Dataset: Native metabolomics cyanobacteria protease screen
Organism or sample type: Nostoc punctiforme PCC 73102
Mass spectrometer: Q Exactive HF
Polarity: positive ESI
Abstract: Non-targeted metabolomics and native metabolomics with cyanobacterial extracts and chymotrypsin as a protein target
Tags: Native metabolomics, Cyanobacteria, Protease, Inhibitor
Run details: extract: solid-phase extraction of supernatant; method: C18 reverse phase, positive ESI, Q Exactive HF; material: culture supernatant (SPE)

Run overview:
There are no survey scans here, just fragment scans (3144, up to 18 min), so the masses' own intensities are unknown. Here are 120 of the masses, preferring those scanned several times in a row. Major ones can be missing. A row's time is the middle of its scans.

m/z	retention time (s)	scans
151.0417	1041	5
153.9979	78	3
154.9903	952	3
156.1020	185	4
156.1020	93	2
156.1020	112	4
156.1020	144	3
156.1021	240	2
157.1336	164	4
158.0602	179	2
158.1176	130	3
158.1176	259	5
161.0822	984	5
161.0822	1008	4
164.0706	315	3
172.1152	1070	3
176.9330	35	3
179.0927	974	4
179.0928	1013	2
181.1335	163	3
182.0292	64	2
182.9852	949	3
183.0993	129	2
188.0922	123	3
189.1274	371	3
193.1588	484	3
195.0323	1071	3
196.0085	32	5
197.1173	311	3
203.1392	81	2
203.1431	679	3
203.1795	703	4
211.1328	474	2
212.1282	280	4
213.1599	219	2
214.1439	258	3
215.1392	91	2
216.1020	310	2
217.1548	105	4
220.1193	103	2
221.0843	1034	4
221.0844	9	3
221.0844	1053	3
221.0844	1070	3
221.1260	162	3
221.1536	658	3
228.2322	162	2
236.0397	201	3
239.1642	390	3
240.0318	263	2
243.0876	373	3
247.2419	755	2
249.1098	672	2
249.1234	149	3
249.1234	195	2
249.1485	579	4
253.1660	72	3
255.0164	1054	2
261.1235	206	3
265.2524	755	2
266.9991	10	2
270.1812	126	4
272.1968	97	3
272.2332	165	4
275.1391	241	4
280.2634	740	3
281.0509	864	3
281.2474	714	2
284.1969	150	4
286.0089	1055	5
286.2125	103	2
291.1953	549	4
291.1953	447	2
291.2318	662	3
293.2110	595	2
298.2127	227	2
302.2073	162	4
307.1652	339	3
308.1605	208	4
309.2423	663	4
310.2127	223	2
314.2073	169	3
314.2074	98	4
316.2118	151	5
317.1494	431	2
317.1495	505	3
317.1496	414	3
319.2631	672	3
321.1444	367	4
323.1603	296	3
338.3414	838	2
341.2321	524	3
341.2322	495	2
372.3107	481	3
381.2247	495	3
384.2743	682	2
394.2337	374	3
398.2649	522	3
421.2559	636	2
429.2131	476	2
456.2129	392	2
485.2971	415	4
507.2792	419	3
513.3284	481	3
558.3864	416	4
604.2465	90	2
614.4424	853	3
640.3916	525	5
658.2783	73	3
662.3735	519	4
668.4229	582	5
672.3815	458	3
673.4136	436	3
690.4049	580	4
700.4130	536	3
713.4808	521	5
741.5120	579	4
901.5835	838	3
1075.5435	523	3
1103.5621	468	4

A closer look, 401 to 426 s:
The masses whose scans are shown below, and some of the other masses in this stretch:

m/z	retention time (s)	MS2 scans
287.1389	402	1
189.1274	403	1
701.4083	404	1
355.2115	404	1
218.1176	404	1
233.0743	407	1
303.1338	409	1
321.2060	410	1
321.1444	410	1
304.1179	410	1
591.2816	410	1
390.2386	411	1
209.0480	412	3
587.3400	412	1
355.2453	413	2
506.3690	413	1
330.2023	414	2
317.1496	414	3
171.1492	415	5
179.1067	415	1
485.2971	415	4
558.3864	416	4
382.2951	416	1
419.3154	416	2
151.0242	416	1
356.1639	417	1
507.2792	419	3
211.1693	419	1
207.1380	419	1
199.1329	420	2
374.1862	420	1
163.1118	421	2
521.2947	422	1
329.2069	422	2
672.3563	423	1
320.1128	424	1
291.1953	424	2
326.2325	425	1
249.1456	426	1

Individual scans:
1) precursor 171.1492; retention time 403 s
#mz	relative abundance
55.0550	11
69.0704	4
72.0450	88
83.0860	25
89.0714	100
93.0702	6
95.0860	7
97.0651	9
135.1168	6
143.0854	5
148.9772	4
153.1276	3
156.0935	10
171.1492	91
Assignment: Likely formula C9H18N2O ([M+H]+, ion C9H19N2O+).
Ranked candidates for C9H18N2O [M+H]+:
  3-Cyclohexyl-1,1-dimethylurea, CN(C)C(=O)NC1CCCCC1, p=0.24
  not listed, p=0.76
Peak assignments:
  55.0550 C4H7+
  69.0704 C5H9+
  72.0450 C3H6NO+ loss of C6H13N
  83.0860 C6H11+ loss of C3H8N2O
  89.0714 C3H9N2O+ loss of C6H10
  93.0702 C7H9+
  95.0860 C7H11+ loss of C2H8N2O
  97.0651 C6H9O+ loss of C3H10N2
  171.1492 C9H19N2O+ (precursor)

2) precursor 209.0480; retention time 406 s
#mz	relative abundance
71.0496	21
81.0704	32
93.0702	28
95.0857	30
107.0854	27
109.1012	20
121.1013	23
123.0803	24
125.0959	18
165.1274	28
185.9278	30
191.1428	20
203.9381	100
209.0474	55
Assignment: Reads as inorganic or metal-containing ion. A better scan would help confirm this.

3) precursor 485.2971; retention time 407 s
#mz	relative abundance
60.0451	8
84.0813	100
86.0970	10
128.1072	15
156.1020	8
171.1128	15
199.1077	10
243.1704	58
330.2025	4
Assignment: Likely formula C23H40N4O7 ([M+H]+, ion C23H41N4O7+). Likely class: Carboxylic acids and derivatives. Another ion of the same compound would help confirm this.
Peak assignments:
  60.0451 C2H6NO+
  84.0813 C5H10N+
  86.0970 C5H12N+
  128.1072 C7H14NO+
  156.1020 C8H14NO2+
  171.1128 C8H15N2O2+
  199.1077 C9H15N2O3+
  243.1704 C12H23N2O3+
  330.2025 C15H28N3O5+

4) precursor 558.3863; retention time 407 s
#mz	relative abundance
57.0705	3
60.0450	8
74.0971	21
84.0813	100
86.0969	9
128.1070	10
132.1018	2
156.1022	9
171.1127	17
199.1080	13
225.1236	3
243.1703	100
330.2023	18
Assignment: Fragments with one fitting formula: 171.1127 C8H15N2O2+, 156.1022 C8H14NO2+, 128.1070 C7H14NO+, 86.0969 C5H12N+, 84.0813 C5H10N+, 74.0971 C4H12N+, 60.0450 C2H6NO+. Commonly read as 84.0813 (lysine or pipecolate immonium), though other structures fit. Formula candidates: C27H52N5O7+, score 0.21. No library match.

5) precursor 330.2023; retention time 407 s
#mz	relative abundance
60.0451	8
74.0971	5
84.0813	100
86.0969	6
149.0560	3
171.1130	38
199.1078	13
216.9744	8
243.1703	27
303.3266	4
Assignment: Likely formula C15H27N3O5 ([M+H]+, ion C15H28N3O5+).
Peak assignments:
  60.0451 C2H6NO+
  74.0971 C4H12N+
  84.0813 C5H10N+
  86.0969 C5H12N+
  171.1130 C8H15N2O2+
  199.1078 C9H15N2O3+
  243.1703 C12H23N2O3+ loss of C3H5NO2

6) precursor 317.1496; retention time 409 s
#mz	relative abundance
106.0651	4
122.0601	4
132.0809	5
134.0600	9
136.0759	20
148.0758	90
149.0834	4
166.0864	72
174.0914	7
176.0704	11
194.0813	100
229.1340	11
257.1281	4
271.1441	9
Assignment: Likely formula C17H20N2O4 ([M+H]+, ion C17H21N2O4+).
Ranked candidates for C17H20N2O4 [M+H]+:
  Cc1c(C=O)[nH]c(Cc2[nH]c(C=O)c(C)c2CCC(=O)O)c1C (in silico), p=0.13
  Cc1c(C=O)[nH]c(Cc2[nH]c(C=O)c(CCC(=O)O)c2C)c1C (in silico), p=0.03
  not listed, p=0.84
Peak assignments:
  132.0809 C9H10N+
  134.0600 C8H8NO+
  136.0759 C8H10NO+
  148.0758 C9H10NO+
  166.0864 C9H12NO2+
  174.0914 C11H12NO+
  176.0704 C10H10NO2+
  194.0813 C10H12NO3+
  229.1340 C14H17N2O+ loss of C3H4O3
  271.1441 C16H19N2O2+ loss of CH2O2

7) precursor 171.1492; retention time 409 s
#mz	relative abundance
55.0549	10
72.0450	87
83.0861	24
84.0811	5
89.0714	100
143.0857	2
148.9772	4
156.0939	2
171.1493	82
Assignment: Likely formula C9H18N2O ([M+H]+, ion C9H19N2O+).
Ranked candidates for C9H18N2O [M+H]+:
  3-Cyclohexyl-1,1-dimethylurea, CN(C)C(=O)NC1CCCCC1, p=0.28
  not listed, p=0.72
Peak assignments:
  55.0549 C4H7+
  72.0450 C3H6NO+ loss of C6H13N
  83.0861 C6H11+ loss of C3H8N2O
  84.0811 C5H10N+ loss of C4H9NO
  89.0714 C3H9N2O+ loss of C6H10
  171.1493 C9H19N2O+ (precursor)

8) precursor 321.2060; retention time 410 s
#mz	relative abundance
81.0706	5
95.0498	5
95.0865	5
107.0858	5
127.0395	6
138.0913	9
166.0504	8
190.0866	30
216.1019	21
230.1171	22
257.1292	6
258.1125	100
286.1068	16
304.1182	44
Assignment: Best ion formula, uncertain: C19H29O4+. The call may need more than this one scan. Some main peaks are unassigned, so the spectrum may be mixed.

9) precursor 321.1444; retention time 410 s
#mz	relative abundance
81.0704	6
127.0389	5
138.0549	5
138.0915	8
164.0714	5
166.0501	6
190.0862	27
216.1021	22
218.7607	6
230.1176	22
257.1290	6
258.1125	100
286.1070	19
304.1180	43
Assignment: Ion formula C16H21N2O5+; adduct and structure open.
Peak assignments:
  81.0704 C6H9+
  127.0389 C6H7O3+
  138.0549 C7H8NO2+
  138.0915 C8H12NO+
  164.0714 C9H10NO2+
  166.0501 C8H8NO3+
  190.0862 C11H12NO2+
  216.1021 C13H14NO2+
  230.1176 C14H16NO2+ loss of C2H5NO3
  257.1290 C15H17N2O2+ loss of CH2O2 + H2O
  258.1125 C15H16NO3+ loss of CH5NO2
  304.1180 C16H18NO5+ loss of NH3

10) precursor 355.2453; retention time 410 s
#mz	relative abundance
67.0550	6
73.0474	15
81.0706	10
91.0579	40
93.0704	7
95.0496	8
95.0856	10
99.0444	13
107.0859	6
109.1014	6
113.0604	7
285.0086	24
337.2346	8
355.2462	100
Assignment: Losses from the precursor: H2O to 337.2346. Fragments with one fitting formula: 113.0604 C6H9O2+, 109.1014 C8H13+, 107.0859 C8H11+, 99.0444 C5H7O2+, 95.0856 C7H11+, 95.0496 C6H7O+, 93.0704 C7H9+. Formula: undetermined. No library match.

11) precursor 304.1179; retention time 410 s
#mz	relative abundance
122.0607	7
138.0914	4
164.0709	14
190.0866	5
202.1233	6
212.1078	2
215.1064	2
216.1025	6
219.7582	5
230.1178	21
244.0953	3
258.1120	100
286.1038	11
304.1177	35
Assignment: Likely formula C16H17NO5 ([M+H]+, ion C16H18NO5+).

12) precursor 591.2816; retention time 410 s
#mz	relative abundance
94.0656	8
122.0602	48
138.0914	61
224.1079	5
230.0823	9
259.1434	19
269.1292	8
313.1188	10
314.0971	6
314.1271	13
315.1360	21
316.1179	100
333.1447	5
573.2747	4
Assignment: Fragments with one fitting formula: 138.0914 C8H12NO+, 122.0602 C7H8NO+, 94.0656 C6H8N+. Formula: undetermined. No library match.

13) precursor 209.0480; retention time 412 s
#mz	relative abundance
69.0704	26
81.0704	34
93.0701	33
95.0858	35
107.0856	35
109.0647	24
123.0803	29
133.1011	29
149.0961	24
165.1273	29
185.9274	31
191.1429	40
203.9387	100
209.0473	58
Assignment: Reads as inorganic or metal-containing ion. A better scan would help confirm this.

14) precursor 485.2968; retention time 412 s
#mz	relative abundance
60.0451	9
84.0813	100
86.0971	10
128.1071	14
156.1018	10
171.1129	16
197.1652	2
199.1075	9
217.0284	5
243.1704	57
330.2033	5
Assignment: Likely formula C23H40N4O7 ([M+H]+, ion C23H41N4O7+). Likely class: Carboxylic acids and derivatives. Another ion of the same compound would help confirm this.
Peak assignments:
  60.0451 C2H6NO+
  84.0813 C5H10N+
  86.0971 C5H12N+
  128.1071 C7H14NO+
  156.1018 C8H14NO2+
  171.1129 C8H15N2O2+
  199.1075 C9H15N2O3+
  243.1704 C12H23N2O3+
  330.2033 C15H28N3O5+

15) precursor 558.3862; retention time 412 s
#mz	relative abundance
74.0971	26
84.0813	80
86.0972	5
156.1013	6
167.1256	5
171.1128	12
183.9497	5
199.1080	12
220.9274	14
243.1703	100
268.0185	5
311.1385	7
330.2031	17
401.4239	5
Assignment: Fragments with one fitting formula: 171.1128 C8H15N2O2+, 84.0813 C5H10N+. Commonly read as 84.0813 (lysine or pipecolate immonium), though other structures fit. Formula: undetermined. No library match.

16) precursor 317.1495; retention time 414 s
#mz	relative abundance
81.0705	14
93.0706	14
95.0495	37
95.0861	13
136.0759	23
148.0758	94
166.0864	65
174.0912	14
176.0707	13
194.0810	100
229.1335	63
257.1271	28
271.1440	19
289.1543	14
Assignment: Ion formula C17H21N2O4+; adduct and structure open.
Peak assignments:
  81.0705 C6H9+
  93.0706 C7H9+
  95.0495 C6H7O+
  95.0861 C7H11+
  136.0759 C8H10NO+
  148.0758 C9H10NO+
  166.0864 C9H12NO2+
  174.0912 C11H12NO+
  176.0707 C10H10NO2+
  194.0810 C10H12NO3+
  229.1335 C14H17N2O+ loss of C3H4O3
  271.1440 C16H19N2O2+ loss of CH2O2

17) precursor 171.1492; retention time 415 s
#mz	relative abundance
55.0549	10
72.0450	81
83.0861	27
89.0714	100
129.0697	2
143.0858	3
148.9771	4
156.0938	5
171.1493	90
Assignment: Likely formula C9H18N2O ([M+H]+, ion C9H19N2O+).
Ranked candidates for C9H18N2O [M+H]+:
  3-Cyclohexyl-1,1-dimethylurea, CN(C)C(=O)NC1CCCCC1, p=0.28
  not listed, p=0.72
Peak assignments:
  55.0549 C4H7+
  72.0450 C3H6NO+ loss of C6H13N
  83.0861 C6H11+ loss of C3H8N2O
  89.0714 C3H9N2O+ loss of C6H10
  171.1493 C9H19N2O+ (precursor)

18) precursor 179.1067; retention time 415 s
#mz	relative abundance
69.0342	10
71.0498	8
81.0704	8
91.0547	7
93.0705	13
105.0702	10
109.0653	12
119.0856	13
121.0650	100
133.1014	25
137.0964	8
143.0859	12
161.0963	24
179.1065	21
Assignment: Ion formula C11H15O2+; adduct and structure open.
Peak assignments:
  69.0342 C4H5O+
  71.0498 C4H7O+
  81.0704 C6H9+ loss of C5H6O2
  91.0547 C7H7+ loss of C4H8O2
  93.0705 C7H9+ loss of C4H6O2
  105.0702 C8H9+ loss of C3H6O2
  109.0653 C7H9O+ loss of C4H6O
  119.0856 C9H11+ loss of C2H4O2
  121.0650 C8H9O+ loss of C3H6O
  133.1014 C10H13+ loss of CH2O2
  137.0964 C9H13O+ loss of C2H2O
  143.0859 C11H11+ loss of 2 H2O
  161.0963 C11H13O+ loss of H2O
  179.1065 C11H15O2+ (precursor)

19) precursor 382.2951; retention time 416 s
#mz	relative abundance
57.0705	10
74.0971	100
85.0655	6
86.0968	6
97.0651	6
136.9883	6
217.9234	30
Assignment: Ion formula C22H40NO4+; adduct and structure open.
Peak assignments:
  57.0705 C4H9+
  74.0971 C4H12N+
  85.0655 C5H9O+
  86.0968 C5H12N+
  97.0651 C6H9O+

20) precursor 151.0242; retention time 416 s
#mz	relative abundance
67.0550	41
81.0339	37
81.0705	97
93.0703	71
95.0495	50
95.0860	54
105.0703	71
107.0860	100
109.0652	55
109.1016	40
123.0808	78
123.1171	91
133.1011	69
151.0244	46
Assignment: Best ion formula, uncertain: C4H7O6+. May be an in-source fragment. Some main peaks are unassigned, so the spectrum may be mixed.

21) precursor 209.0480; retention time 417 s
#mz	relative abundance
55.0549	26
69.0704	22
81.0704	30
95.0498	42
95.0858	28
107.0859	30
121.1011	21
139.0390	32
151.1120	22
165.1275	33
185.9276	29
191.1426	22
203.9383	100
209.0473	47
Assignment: Reads as inorganic or metal-containing ion. A better scan would help confirm this.

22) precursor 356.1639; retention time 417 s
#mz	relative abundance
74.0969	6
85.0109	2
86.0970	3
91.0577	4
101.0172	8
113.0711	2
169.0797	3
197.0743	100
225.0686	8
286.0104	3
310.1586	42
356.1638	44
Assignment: Likely formula C16H25N3O4S ([M+H]+, ion C16H26N3O4S+). Likely class: Carboxylic acids and derivatives.
Peak assignments:
  74.0969 C4H12N+
  101.0172 C3H5N2S+
  197.0743 C9H13N2OS+
  310.1586 C15H24N3O2S+ loss of CH2O2
  356.1638 C16H26N3O4S+ (precursor)

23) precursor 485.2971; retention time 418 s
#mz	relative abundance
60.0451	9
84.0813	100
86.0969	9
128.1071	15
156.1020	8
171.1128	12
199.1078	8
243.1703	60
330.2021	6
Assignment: Likely formula C23H40N4O7 ([M+H]+, ion C23H41N4O7+). Likely class: Carboxylic acids and derivatives. Another ion of the same compound would help confirm this.
Peak assignments:
  60.0451 C2H6NO+
  84.0813 C5H10N+
  86.0969 C5H12N+
  128.1071 C7H14NO+
  156.1020 C8H14NO2+
  171.1128 C8H15N2O2+
  199.1078 C9H15N2O3+
  243.1703 C12H23N2O3+

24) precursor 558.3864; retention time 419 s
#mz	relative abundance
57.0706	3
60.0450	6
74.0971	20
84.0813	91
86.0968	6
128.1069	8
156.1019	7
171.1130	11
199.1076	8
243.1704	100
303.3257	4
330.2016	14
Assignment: Fragments with one fitting formula: 171.1130 C8H15N2O2+, 156.1019 C8H14NO2+, 128.1069 C7H14NO+, 86.0968 C5H12N+, 84.0813 C5H10N+, 74.0971 C4H12N+. Commonly read as 84.0813 (lysine or pipecolate immonium), though other structures fit. Formula: undetermined. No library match.

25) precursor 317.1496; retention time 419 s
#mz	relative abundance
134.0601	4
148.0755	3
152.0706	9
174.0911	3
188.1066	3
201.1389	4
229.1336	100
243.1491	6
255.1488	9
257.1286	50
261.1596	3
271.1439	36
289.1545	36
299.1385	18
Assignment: Likely formula C17H20N2O4 ([M+H]+, ion C17H21N2O4+). Likely class: Tetrapyrroles and derivatives.
Ranked candidates for C17H20N2O4 [M+H]+:
  CCC1=C(C)C(=O)NC1=Cc1[nH]c(C=O)c(CCC(=O)O)c1C (in silico), p=0.11
  CCC1=C(C)C(=Cc2[nH]c(C=O)c(CCC(=O)O)c2C)NC1=O (in silico), p=0.05
  not listed, p=0.84
Peak assignments:
  134.0601 C8H8NO+
  152.0706 C8H10NO2+
  229.1336 C14H17N2O+ loss of C3H4O3
  243.1491 C15H19N2O+ loss of C2H2O3
  255.1488 C16H19N2O+ loss of CH2O3
  257.1286 C15H17N2O2+ loss of C2H4O2
  271.1439 C16H19N2O2+ loss of CH2O2
  289.1545 C16H21N2O3+ loss of CO

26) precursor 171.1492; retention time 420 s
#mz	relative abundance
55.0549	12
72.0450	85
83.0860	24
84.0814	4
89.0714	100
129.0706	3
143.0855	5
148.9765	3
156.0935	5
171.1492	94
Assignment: Likely formula C9H18N2O ([M+H]+, ion C9H19N2O+).
Ranked candidates for C9H18N2O [M+H]+:
  3-Cyclohexyl-1,1-dimethylurea, CN(C)C(=O)NC1CCCCC1, p=0.28
  not listed, p=0.72
Peak assignments:
  55.0549 C4H7+
  72.0450 C3H6NO+ loss of C6H13N
  83.0860 C6H11+ loss of C3H8N2O
  89.0714 C3H9N2O+ loss of C6H10
  171.1492 C9H19N2O+ (precursor)

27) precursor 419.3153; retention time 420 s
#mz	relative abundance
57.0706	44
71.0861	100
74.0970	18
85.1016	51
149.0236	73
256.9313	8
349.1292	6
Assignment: Fragments with one fitting formula: 85.1016 C6H13+, 74.0970 C4H12N+, 71.0861 C5H11+. Formula: undetermined. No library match.

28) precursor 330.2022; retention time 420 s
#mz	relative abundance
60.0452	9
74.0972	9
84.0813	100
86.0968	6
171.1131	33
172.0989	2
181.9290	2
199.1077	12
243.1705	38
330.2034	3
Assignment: Likely formula C15H27N3O5 ([M+H]+, ion C15H28N3O5+).
Peak assignments:
  60.0452 C2H6NO+
  74.0972 C4H12N+
  84.0813 C5H10N+
  86.0968 C5H12N+
  171.1131 C8H15N2O2+
  199.1077 C9H15N2O3+
  243.1705 C12H23N2O3+ loss of C3H5NO2
  330.2034 C15H28N3O5+ (precursor)

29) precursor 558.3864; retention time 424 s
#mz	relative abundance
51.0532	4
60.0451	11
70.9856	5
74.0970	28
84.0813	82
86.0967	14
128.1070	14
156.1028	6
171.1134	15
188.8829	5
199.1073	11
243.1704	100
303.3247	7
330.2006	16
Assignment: Fragments with one fitting formula: 171.1134 C8H15N2O2+, 128.1070 C7H14NO+, 86.0967 C5H12N+, 84.0813 C5H10N+, 74.0970 C4H12N+. Commonly read as 84.0813 (lysine or pipecolate immonium), though other structures fit. Formula candidates: C27H52N5O7+, score 0.11. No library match.

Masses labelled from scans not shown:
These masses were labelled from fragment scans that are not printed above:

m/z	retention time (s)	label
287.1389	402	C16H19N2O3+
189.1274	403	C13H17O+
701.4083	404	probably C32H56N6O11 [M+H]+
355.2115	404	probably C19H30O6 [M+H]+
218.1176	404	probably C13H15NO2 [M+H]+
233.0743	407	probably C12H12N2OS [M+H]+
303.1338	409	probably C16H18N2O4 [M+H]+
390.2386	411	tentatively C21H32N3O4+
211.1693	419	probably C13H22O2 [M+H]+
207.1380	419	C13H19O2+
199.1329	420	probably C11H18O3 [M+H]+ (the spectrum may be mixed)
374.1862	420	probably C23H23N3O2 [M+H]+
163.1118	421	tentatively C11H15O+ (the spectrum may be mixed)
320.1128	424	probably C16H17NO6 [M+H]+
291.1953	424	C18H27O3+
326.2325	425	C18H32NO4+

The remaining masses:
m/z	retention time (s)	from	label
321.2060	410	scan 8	tentatively C19H29O4+ (the spectrum may be mixed)
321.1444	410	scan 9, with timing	probably [M+NH4]+ of the molecule that gives 304.1179 (C16H17NO5)
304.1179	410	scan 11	probably C16H17NO5 [M+H]+
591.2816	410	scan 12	unassigned
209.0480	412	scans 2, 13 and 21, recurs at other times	probably an inorganic or metal-containing ion (perhaps background, or a peak's tail)
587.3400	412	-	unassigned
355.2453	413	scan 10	unassigned
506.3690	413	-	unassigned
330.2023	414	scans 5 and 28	probably C15H27N3O5 [M+H]+
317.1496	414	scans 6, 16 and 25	probably C17H20N2O4 [M+H]+
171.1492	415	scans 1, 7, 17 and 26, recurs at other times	probably C9H18N2O [M+H]+ (perhaps background, or a peak's tail)
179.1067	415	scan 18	C11H15O2+
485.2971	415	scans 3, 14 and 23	probably C23H40N4O7 [M+H]+
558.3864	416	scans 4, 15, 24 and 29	unassigned
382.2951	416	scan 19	C22H40NO4+
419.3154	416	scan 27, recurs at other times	unassigned (perhaps background, or a peak's tail)
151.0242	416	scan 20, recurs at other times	tentatively C4H7O6+ (the spectrum may be mixed) (perhaps background, or a peak's tail)
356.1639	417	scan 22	probably C16H25N3O4S [M+H]+
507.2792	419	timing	probably [M+Na]+ of the molecule that gives 485.2971 (C23H40N4O7)
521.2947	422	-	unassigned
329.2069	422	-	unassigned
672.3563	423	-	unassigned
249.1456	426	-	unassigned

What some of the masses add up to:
- At 410 s, 2 masses probably come from one molecule, C16H17NO5: 304.1179 [M+H]+ and 321.1444 [M+NH4]+.
- At 415 s, 2 masses probably come from one molecule, C23H40N4O7: 485.2971 [M+H]+ and 507.2792 [M+Na]+.